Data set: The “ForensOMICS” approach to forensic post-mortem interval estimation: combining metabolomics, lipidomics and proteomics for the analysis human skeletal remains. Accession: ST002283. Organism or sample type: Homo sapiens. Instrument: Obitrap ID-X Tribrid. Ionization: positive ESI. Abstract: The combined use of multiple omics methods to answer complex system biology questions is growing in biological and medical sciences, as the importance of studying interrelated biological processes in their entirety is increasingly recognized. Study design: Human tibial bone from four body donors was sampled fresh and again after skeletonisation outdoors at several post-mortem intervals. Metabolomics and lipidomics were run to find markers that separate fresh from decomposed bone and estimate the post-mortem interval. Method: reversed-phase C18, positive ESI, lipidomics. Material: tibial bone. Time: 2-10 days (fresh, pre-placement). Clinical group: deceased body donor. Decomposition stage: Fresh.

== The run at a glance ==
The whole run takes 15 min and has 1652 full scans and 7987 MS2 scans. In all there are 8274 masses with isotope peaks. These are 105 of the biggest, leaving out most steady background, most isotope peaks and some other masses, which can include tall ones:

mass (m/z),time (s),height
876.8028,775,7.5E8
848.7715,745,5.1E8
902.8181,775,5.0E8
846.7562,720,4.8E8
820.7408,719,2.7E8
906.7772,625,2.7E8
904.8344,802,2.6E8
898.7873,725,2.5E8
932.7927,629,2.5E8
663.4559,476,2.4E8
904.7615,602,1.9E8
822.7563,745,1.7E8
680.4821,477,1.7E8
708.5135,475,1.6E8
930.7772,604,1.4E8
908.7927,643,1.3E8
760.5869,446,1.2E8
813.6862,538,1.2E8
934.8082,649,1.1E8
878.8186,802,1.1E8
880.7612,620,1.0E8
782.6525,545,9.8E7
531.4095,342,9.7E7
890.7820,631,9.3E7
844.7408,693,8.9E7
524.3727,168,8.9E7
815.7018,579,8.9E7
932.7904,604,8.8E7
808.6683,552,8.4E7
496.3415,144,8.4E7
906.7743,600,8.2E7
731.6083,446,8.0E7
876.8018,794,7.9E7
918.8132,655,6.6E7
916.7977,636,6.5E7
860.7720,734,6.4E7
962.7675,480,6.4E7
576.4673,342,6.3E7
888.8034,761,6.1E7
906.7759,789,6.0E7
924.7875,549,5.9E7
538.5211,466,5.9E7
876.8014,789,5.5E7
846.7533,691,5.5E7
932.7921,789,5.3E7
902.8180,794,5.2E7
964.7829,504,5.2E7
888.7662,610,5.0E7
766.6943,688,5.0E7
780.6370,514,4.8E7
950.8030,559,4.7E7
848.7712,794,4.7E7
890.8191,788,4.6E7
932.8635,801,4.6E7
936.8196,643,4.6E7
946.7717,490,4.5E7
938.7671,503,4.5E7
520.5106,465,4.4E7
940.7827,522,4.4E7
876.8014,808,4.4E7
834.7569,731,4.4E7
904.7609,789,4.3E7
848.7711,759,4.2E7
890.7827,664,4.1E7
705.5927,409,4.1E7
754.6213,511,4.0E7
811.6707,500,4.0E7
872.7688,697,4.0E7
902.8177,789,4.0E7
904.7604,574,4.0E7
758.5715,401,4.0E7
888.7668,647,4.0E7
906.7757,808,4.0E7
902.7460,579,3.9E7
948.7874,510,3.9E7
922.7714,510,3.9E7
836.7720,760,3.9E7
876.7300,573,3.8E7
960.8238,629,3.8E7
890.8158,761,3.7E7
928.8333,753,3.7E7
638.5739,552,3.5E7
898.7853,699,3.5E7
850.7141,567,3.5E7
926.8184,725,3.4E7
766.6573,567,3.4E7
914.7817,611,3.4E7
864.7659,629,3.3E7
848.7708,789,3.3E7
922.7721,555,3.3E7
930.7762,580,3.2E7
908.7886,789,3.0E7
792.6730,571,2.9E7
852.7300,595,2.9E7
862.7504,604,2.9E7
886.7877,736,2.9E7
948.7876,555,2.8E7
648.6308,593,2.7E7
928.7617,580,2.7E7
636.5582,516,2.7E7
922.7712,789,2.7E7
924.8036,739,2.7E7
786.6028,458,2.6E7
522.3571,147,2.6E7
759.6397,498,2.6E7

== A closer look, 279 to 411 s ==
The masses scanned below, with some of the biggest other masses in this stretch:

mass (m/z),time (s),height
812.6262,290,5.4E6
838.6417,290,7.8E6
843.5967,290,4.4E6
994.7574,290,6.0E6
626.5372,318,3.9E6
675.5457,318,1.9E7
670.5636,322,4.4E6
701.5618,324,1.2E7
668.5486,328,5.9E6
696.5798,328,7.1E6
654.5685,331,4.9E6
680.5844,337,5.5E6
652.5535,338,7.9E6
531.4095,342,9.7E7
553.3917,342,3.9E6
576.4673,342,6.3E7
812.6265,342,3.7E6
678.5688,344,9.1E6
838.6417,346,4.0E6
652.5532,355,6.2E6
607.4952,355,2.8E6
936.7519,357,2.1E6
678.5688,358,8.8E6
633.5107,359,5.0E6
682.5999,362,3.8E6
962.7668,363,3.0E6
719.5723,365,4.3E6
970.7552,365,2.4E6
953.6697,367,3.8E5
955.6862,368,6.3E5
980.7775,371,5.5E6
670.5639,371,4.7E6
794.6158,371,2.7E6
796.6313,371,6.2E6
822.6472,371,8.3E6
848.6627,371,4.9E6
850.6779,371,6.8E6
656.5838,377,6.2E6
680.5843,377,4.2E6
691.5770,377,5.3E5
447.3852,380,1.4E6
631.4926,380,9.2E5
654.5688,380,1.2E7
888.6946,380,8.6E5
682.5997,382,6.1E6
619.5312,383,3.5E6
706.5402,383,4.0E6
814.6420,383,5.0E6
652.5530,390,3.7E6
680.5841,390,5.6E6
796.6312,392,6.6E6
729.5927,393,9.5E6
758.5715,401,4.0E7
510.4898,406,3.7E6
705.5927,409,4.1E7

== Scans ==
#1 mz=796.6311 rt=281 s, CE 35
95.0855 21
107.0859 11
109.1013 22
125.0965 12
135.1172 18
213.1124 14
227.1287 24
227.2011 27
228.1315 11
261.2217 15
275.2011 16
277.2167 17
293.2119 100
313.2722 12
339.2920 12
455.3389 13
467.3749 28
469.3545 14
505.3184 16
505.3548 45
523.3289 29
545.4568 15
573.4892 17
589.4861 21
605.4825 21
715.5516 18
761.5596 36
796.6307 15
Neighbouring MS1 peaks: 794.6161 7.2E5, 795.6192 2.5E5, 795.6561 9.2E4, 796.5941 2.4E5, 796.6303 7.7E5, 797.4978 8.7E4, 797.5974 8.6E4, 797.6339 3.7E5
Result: By mass alone: 125.0965 C8H13O+, 109.1013 C8H13+, 107.0859 C8H11+, 95.0855 C7H11+. No confident formula. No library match.

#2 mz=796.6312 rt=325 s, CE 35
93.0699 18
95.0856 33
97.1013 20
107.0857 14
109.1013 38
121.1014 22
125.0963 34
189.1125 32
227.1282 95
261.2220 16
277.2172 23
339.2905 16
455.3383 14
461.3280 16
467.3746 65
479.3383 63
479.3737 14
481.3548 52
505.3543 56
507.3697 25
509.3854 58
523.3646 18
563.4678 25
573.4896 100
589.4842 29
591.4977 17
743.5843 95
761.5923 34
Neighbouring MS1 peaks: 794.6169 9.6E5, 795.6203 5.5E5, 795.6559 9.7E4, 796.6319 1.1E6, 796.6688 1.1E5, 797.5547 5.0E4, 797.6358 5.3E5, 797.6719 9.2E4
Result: Ion formula probably C46H86NO9+.
Peak formulas, by exact mass:
m/z 93.0699 C7H9+
m/z 95.0856 C7H11+
m/z 97.1013 C7H13+
m/z 107.0857 C8H11+
m/z 109.1013 C8H13+
m/z 125.0963 C8H13O+
m/z 189.1125 C9H17O4+
m/z 227.1282 C12H19O4+
m/z 261.2220 C18H29O+
m/z 277.2172 C18H29O2+
m/z 339.2905 C21H39O3+
m/z 455.3383 C26H47O6+
m/z 467.3746 C28H51O5+
m/z 479.3383 C28H47O6+
m/z 479.3737 C29H51O5+
m/z 481.3548 C28H49O6+
m/z 507.3697 C30H51O6+
m/z 509.3854 C30H53O6+
m/z 523.3646 C30H51O7+
m/z 563.4678 C35H63O5+
m/z 573.4896 C37H65O4+
m/z 589.4842 C37H65O5+
m/z 591.4977 C37H67O5+
m/z 743.5843 C46H79O7+ loss of 2 H2O + NH3
m/z 761.5923 C46H81O8+ loss of H2O + NH3

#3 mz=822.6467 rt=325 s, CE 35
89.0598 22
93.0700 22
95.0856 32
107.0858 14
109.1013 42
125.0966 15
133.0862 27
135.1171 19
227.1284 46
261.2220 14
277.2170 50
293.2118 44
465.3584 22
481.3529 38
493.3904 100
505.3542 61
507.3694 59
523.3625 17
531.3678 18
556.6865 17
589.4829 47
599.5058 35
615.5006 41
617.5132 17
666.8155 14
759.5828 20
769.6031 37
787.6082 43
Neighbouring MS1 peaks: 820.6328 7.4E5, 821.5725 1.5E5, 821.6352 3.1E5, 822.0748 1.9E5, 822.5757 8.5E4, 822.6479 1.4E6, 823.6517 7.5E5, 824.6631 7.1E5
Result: Precursor loses H2O + NH3 to 787.6082. By mass alone: 133.0862 C6H13O3+, 125.0966 C8H13O+, 109.1013 C8H13+, 107.0858 C8H11+, 95.0856 C7H11+, 93.0700 C7H9+, 89.0598 C4H9O2+. No confident formula. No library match.

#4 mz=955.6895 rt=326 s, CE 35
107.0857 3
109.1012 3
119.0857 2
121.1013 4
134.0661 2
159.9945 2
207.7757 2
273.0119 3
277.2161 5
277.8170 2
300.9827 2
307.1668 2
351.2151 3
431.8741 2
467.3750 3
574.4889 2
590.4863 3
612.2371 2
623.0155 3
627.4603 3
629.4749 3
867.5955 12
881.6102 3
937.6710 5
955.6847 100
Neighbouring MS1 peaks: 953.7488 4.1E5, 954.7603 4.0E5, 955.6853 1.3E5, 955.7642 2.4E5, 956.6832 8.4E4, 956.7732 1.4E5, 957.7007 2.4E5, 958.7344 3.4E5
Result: By mass alone: 119.0857 C9H11+, 109.1012 C8H13+, 107.0857 C8H11+. No confident formula. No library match. The spectrum may be mixed.

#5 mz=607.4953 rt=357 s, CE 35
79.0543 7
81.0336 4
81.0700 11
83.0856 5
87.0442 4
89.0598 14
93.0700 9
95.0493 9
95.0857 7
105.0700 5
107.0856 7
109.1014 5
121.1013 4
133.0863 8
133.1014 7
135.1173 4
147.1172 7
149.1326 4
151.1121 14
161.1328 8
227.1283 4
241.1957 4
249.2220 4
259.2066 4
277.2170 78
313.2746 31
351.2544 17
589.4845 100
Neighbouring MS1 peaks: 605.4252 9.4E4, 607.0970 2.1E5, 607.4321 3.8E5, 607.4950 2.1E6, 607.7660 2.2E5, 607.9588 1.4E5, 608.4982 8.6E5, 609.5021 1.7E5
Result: The ion is C37H67O6+. Likely class: Glycerolipids.
Peak formulas, by exact mass:
m/z 79.0543 C6H7+
m/z 81.0336 C5H5O+
m/z 81.0700 C6H9+
m/z 83.0856 C6H11+
m/z 93.0700 C7H9+
m/z 95.0493 C6H7O+
m/z 95.0857 C7H11+
m/z 105.0700 C8H9+
m/z 107.0856 C8H11+
m/z 109.1014 C8H13+
m/z 133.1014 C10H13+
m/z 147.1172 C11H15+
m/z 149.1326 C11H17+
m/z 151.1121 C10H15O+
m/z 161.1328 C12H17+
m/z 277.2170 C18H29O2+
m/z 313.2746 C19H37O3+
m/z 351.2544 C21H35O4+
m/z 589.4845 C37H65O5+ loss of H2O

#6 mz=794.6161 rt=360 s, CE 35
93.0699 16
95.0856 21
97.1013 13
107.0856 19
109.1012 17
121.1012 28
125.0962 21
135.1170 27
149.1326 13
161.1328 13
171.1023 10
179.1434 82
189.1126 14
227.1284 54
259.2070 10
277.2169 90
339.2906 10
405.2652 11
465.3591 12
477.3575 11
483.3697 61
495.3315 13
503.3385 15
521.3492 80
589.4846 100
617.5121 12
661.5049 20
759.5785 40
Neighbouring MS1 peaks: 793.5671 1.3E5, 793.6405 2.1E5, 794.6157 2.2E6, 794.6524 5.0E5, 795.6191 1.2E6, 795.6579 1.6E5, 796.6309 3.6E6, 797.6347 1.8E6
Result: Precursor loses H2O + NH3 to 759.5785. By mass alone: 171.1023 C9H15O3+, 161.1328 C12H17+, 149.1326 C11H17+, 125.0962 C8H13O+, 109.1012 C8H13+, 107.0856 C8H11+, 97.1013 C7H13+, 95.0856 C7H11+, 93.0699 C7H9+. No confident formula. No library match.

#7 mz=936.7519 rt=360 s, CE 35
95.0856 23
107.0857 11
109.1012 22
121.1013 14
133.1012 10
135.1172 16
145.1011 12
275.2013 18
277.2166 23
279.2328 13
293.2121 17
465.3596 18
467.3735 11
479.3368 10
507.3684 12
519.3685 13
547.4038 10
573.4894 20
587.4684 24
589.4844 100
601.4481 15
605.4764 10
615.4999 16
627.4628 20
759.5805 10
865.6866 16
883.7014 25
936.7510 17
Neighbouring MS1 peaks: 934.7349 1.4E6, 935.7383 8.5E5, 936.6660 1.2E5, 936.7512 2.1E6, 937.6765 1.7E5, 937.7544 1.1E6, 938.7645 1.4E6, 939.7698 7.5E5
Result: By mass alone: 145.1011 C11H13+, 133.1012 C10H13+, 109.1012 C8H13+, 107.0857 C8H11+, 95.0856 C7H11+. No confident formula. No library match.

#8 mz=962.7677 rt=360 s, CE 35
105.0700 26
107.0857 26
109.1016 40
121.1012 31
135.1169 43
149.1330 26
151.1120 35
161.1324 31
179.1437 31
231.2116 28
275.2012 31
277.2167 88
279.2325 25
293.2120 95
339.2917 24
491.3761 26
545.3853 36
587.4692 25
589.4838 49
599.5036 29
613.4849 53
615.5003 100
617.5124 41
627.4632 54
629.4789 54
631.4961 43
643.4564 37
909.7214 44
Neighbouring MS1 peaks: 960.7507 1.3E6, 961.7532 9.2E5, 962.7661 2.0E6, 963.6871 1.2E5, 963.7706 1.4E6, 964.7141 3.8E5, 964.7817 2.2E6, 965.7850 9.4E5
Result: Ion formula probably C57H104NO10+.
Peak formulas, by exact mass:
m/z 105.0700 C8H9+
m/z 107.0857 C8H11+
m/z 109.1016 C8H13+
m/z 149.1330 C11H17+
m/z 151.1120 C10H15O+
m/z 161.1324 C12H17+
m/z 179.1437 C12H19O+
m/z 231.2116 C17H27+
m/z 275.2012 C18H27O2+
m/z 277.2167 C18H29O2+
m/z 279.2325 C18H31O2+
m/z 293.2120 C18H29O3+
m/z 339.2917 C24H37N+•
m/z 491.3761 C33H49NO2+•
m/z 545.3853 C33H53O6+
m/z 587.4692 C37H63O5+
m/z 589.4838 C37H65O5+
m/z 599.5036 C39H67O4+
m/z 613.4849 C39H65O5+
m/z 615.5003 C39H67O5+
m/z 617.5124 C39H69O5+
m/z 629.4789 C39H65O6+
m/z 631.4961 C39H67O6+
m/z 909.7214 C57H97O8+ loss of 2 H2O + NH3

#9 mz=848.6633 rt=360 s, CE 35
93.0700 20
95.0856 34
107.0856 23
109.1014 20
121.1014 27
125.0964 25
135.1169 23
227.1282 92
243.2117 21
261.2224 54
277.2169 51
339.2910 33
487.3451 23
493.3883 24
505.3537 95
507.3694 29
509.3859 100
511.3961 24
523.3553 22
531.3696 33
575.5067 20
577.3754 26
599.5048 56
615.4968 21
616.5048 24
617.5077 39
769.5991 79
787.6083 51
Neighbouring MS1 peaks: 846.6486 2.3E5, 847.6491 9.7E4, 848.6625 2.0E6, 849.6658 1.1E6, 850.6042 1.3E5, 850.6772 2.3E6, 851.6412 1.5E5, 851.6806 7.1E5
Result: By mass alone: 125.0964 C8H13O+, 109.1014 C8H13+, 107.0856 C8H11+, 95.0856 C7H11+, 93.0700 C7H9+. No confident formula. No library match.

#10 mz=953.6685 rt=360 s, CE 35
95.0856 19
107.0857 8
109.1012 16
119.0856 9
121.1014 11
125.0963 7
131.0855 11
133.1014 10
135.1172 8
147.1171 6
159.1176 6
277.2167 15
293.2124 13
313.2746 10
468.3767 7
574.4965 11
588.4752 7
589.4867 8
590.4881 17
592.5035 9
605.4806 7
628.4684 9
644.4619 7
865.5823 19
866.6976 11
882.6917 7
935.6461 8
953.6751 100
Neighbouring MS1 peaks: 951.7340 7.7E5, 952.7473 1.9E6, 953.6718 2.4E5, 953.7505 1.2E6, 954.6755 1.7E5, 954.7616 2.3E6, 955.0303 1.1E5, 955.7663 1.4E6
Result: By mass alone: 159.1176 C12H15+, 147.1171 C11H15+, 133.1014 C10H13+, 131.0855 C10H11+, 125.0963 C8H13O+, 119.0856 C9H11+, 109.1012 C8H13+, 107.0857 C8H11+, 95.0856 C7H11+. No confident formula. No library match. The spectrum may be mixed.

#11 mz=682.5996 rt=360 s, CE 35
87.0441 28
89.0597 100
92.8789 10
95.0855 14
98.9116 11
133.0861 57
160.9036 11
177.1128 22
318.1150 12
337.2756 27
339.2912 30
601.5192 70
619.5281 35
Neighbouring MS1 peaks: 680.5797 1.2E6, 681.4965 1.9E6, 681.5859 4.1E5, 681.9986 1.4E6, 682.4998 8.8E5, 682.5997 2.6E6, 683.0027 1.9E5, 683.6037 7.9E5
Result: Ion formula probably C41H80NO6+.
Peak formulas, by exact mass:
m/z 87.0441 C4H7O2+
m/z 95.0855 C7H11+
m/z 337.2756 C24H35N+•
m/z 339.2912 C24H37N+•
m/z 601.5192 C39H69O4+
m/z 619.5281 C39H71O5+

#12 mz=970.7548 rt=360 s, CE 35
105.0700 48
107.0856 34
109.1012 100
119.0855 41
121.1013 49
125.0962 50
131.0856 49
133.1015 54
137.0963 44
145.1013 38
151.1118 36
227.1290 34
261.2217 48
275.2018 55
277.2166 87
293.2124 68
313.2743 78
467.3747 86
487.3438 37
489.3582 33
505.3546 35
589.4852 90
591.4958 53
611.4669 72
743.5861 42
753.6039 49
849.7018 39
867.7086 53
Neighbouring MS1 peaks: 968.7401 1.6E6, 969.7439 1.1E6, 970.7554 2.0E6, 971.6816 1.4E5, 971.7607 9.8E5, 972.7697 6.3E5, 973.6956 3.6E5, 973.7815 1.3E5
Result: By mass alone: 151.1118 C10H15O+, 145.1013 C11H13+, 137.0963 C9H13O+, 133.1015 C10H13+, 131.0856 C10H11+, 125.0962 C8H13O+, 119.0855 C9H11+, 109.1012 C8H13+, 107.0856 C8H11+, 105.0700 C8H9+. No confident formula. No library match.

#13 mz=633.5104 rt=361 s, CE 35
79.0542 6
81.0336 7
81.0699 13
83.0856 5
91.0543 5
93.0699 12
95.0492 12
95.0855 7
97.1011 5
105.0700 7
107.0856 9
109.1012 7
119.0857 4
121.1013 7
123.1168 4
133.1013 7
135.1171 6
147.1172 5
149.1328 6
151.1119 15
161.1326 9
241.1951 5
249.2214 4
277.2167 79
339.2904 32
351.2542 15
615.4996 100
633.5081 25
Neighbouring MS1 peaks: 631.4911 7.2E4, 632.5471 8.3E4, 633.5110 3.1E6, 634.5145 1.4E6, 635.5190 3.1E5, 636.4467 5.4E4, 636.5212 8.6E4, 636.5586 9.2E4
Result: The ion is C39H69O6+.
Peak formulas, by exact mass:
m/z 79.0542 C6H7+
m/z 81.0336 C5H5O+
m/z 81.0699 C6H9+
m/z 83.0856 C6H11+
m/z 91.0543 C7H7+
m/z 93.0699 C7H9+
m/z 95.0492 C6H7O+
m/z 95.0855 C7H11+
m/z 97.1011 C7H13+
m/z 105.0700 C8H9+
m/z 107.0856 C8H11+
m/z 109.1012 C8H13+
m/z 119.0857 C9H11+
m/z 133.1013 C10H13+
m/z 147.1172 C11H15+
m/z 149.1328 C11H17+
m/z 151.1119 C10H15O+
m/z 161.1326 C12H17+
m/z 241.1951 C18H25+
m/z 249.2214 C17H29O+
m/z 277.2167 C18H29O2+
m/z 339.2904 C21H39O3+
m/z 351.2542 C21H35O4+
m/z 615.4996 C39H67O5+ loss of H2O
m/z 633.5081 C39H69O6+ (precursor)

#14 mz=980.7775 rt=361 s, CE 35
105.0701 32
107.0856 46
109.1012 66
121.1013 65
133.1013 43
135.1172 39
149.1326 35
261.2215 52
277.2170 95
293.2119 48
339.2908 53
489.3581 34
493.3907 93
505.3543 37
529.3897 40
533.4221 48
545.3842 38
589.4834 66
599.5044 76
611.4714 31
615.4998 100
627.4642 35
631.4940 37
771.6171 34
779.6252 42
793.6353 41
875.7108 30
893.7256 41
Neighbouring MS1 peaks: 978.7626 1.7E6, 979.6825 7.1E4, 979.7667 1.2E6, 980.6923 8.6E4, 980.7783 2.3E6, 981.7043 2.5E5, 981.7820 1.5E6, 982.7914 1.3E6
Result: By mass alone: 149.1326 C11H17+, 133.1013 C10H13+, 109.1012 C8H13+, 107.0856 C8H11+, 105.0701 C8H9+. No confident formula. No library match.

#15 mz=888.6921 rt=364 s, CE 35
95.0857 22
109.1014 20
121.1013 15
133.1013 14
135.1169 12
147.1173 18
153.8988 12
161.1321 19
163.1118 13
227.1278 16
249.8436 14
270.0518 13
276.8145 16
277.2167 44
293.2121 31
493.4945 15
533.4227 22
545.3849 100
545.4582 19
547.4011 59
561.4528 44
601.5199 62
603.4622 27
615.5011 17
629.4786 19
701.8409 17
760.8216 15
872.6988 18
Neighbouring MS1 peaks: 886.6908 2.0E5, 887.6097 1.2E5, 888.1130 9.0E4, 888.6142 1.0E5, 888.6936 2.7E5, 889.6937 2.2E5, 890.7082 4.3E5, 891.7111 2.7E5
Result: By mass alone: 163.1118 C11H15O+, 161.1321 C12H17+, 147.1173 C11H15+, 133.1013 C10H13+, 109.1014 C8H13+, 95.0857 C7H11+. No confident formula. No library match.

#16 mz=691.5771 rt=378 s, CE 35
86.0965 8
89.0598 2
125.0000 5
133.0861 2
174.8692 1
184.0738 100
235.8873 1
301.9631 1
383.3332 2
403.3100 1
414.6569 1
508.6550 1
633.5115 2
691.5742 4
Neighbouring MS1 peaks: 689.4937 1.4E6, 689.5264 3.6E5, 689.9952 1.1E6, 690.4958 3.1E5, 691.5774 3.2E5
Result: SM 33:0;O2, C38H79N2O6P, [M+H]+; sphingomyelin by its class-specific fragments.
Peak formulas, by exact mass:
m/z 86.0965 C5H12N+
m/z 125.0000 C2H6O4P+
m/z 184.0738 C5H15NO4P+
m/z 691.5742 C38H80N2O6P+ (precursor)

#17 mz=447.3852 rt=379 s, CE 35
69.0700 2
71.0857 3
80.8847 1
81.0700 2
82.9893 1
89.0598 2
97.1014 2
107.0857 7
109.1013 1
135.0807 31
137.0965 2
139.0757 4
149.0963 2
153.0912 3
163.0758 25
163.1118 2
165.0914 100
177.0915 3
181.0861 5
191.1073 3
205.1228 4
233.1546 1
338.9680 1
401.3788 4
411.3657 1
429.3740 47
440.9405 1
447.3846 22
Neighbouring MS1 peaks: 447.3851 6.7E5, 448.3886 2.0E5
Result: The ion is C29H51O3+. Likely class: Prenol lipids.
Peak formulas, by exact mass:
m/z 107.0857 C8H11+
m/z 135.0807 C9H11O+
m/z 139.0757 C8H11O2+
m/z 163.0758 C10H11O2+
m/z 165.0914 C10H13O2+
m/z 181.0861 C10H13O3+
m/z 205.1228 C13H17O2+
m/z 429.3740 C29H49O2+ loss of H2O
m/z 447.3846 C29H51O3+ (precursor)

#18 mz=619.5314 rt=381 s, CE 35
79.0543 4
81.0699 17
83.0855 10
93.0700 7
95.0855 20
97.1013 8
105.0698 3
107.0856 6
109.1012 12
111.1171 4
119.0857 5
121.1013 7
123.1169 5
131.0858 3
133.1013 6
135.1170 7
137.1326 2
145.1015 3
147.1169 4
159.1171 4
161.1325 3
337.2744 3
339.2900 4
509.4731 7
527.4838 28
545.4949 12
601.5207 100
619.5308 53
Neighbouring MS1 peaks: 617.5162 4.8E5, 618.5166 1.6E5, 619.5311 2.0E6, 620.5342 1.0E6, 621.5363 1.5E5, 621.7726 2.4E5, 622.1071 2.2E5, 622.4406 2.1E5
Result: The ion is C39H71O5+.
Peak formulas, by exact mass:
m/z 81.0699 C6H9+
m/z 83.0855 C6H11+
m/z 93.0700 C7H9+
m/z 95.0855 C7H11+
m/z 97.1013 C7H13+
m/z 107.0856 C8H11+
m/z 109.1012 C8H13+
m/z 119.0857 C9H11+
m/z 123.1169 C9H15+
m/z 133.1013 C10H13+
m/z 159.1171 C12H15+
m/z 339.2900 C21H39O3+
m/z 509.4731 C36H61O+
m/z 527.4838 C36H63O2+ loss of C3H8O3
m/z 545.4949 C36H65O3+ loss of C3H6O2
m/z 601.5207 C39H69O4+ loss of H2O
m/z 619.5308 C39H71O5+ (precursor)

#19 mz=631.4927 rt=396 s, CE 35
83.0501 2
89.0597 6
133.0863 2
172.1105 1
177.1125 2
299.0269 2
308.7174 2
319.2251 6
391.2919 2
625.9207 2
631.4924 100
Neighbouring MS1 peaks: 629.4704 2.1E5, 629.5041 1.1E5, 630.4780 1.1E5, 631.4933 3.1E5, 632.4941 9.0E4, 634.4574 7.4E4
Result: Ion formula probably C37H68NaO6+.
Peak formulas, by exact mass:
m/z 83.0501 C5H7O+
m/z 319.2251 C18H32NaO3+
m/z 631.4924 C37H68NaO6+ (precursor)

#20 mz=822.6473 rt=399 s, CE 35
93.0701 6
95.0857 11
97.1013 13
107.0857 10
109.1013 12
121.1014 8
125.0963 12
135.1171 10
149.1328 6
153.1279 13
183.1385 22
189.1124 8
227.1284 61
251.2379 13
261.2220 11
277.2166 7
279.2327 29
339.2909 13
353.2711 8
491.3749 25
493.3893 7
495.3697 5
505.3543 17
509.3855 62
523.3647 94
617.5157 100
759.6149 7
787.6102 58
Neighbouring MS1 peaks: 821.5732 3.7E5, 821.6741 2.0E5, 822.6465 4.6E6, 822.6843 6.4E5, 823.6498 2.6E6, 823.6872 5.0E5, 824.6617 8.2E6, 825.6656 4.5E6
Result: Ion formula probably C48H88NO9+.
Peak formulas, by exact mass:
m/z 93.0701 C7H9+
m/z 95.0857 C7H11+
m/z 97.1013 C7H13+
m/z 107.0857 C8H11+
m/z 109.1013 C8H13+
m/z 125.0963 C8H13O+
m/z 149.1328 C11H17+
m/z 153.1279 C10H17O+
m/z 183.1385 C11H19O2+
m/z 189.1124 C9H17O4+
m/z 227.1284 C12H19O4+
m/z 251.2379 C17H31O+
m/z 261.2220 C18H29O+
m/z 277.2166 C18H29O2+
m/z 279.2327 C18H31O2+
m/z 339.2909 C21H39O3+
m/z 491.3749 C30H51O5+
m/z 493.3893 C30H53O5+
m/z 495.3697 C29H51O6+
m/z 505.3543 C30H49O6+
m/z 509.3855 C30H53O6+
m/z 523.3647 C30H51O7+
m/z 617.5157 C39H69O5+
m/z 759.6149 C47H83O7+ loss of CH5NO2
m/z 787.6102 C48H83O8+ loss of H2O + NH3

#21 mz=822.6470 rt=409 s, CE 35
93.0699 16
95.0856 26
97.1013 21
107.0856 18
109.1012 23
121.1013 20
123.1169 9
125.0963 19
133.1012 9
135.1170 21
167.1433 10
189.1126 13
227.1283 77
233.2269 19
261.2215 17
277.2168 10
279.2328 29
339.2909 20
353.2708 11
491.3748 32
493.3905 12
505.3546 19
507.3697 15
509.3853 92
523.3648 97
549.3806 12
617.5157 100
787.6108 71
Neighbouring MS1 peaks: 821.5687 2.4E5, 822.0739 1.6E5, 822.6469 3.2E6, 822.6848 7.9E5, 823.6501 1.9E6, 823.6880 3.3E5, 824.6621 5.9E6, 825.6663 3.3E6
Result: Ion formula probably C48H88NO9+.
Peak formulas, by exact mass:
m/z 93.0699 C7H9+
m/z 95.0856 C7H11+
m/z 97.1013 C7H13+
m/z 107.0856 C8H11+
m/z 109.1012 C8H13+
m/z 123.1169 C9H15+
m/z 125.0963 C8H13O+
m/z 133.1012 C10H13+
m/z 167.1433 C11H19O+
m/z 189.1126 C9H17O4+
m/z 227.1283 C12H19O4+
m/z 233.2269 C17H29+
m/z 261.2215 C18H29O+
m/z 277.2168 C18H29O2+
m/z 279.2328 C18H31O2+
m/z 339.2909 C21H39O3+
m/z 353.2708 C24H35NO+•
m/z 491.3748 C30H51O5+
m/z 493.3905 C30H53O5+
m/z 505.3546 C30H49O6+
m/z 507.3697 C30H51O6+
m/z 509.3853 C30H53O6+
m/z 523.3648 C30H51O7+
m/z 549.3806 C32H53O7+
m/z 617.5157 C39H69O5+
m/z 787.6108 C48H83O8+ loss of H2O + NH3

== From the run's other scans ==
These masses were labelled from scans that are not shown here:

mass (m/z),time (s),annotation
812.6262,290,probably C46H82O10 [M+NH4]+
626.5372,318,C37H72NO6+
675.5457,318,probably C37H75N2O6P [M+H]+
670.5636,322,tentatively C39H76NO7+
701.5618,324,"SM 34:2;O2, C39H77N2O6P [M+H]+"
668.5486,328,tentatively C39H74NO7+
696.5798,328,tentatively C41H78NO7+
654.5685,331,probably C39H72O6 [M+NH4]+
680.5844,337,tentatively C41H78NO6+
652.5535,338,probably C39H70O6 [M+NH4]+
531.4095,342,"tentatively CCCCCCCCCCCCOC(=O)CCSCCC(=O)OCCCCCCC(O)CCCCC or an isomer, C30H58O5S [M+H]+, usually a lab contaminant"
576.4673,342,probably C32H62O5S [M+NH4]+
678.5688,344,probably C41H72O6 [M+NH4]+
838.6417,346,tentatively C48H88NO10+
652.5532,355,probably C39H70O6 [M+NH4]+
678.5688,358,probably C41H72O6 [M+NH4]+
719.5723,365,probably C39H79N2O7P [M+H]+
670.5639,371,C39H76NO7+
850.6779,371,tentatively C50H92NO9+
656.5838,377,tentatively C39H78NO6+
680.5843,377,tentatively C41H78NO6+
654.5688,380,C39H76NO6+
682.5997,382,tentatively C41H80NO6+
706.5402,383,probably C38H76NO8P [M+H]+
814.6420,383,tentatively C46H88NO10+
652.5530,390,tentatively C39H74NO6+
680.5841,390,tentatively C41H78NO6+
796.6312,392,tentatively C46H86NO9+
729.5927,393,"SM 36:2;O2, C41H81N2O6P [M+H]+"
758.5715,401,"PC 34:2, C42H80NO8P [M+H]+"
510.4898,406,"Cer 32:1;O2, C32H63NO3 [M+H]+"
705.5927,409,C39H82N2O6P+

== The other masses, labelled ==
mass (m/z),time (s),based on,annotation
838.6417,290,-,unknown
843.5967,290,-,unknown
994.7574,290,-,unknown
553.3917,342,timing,"probably [M+Na]+ of the molecule that gives 531.4095 (tentatively CCCCCCCCCCCCOC(=O)CCSCCC(=O)OCCCCCCC(O)CCCCC or an isomer), usually a lab contaminant"
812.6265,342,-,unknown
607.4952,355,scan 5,C37H67O6+
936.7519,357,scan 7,unknown
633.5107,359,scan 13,C39H69O6+
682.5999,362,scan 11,tentatively C41H80NO6+
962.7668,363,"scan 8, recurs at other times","tentatively C57H104NO10+ (perhaps background, or a peak's tail)"
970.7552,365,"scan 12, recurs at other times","unknown (perhaps background, or a peak's tail)"
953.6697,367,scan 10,unknown
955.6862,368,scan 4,unknown
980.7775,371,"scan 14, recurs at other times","unknown (perhaps background, or a peak's tail)"
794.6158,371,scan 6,unknown
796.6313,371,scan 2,tentatively C46H86NO9+
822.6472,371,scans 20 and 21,tentatively C48H88NO9+
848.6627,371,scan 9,unknown
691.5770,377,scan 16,"SM 33:0;O2, C38H79N2O6P [M+H]+"
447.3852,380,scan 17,C29H51O3+
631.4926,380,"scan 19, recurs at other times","tentatively C37H68NaO6+ (perhaps background, or a peak's tail)"
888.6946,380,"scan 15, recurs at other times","unknown (perhaps background, or a peak's tail)"
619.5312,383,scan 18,C39H71O5+

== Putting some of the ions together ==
- At 342 s, 2 masses probably come from one molecule, tentatively CCCCCCCCCCCCOC(=O)CCSCCC(=O)OCCCCCCC(O)CCCCC or an isomer (C30H58O5S), usually a lab contaminant: 531.4095 [M+H]+ and 553.3917 [M+Na]+.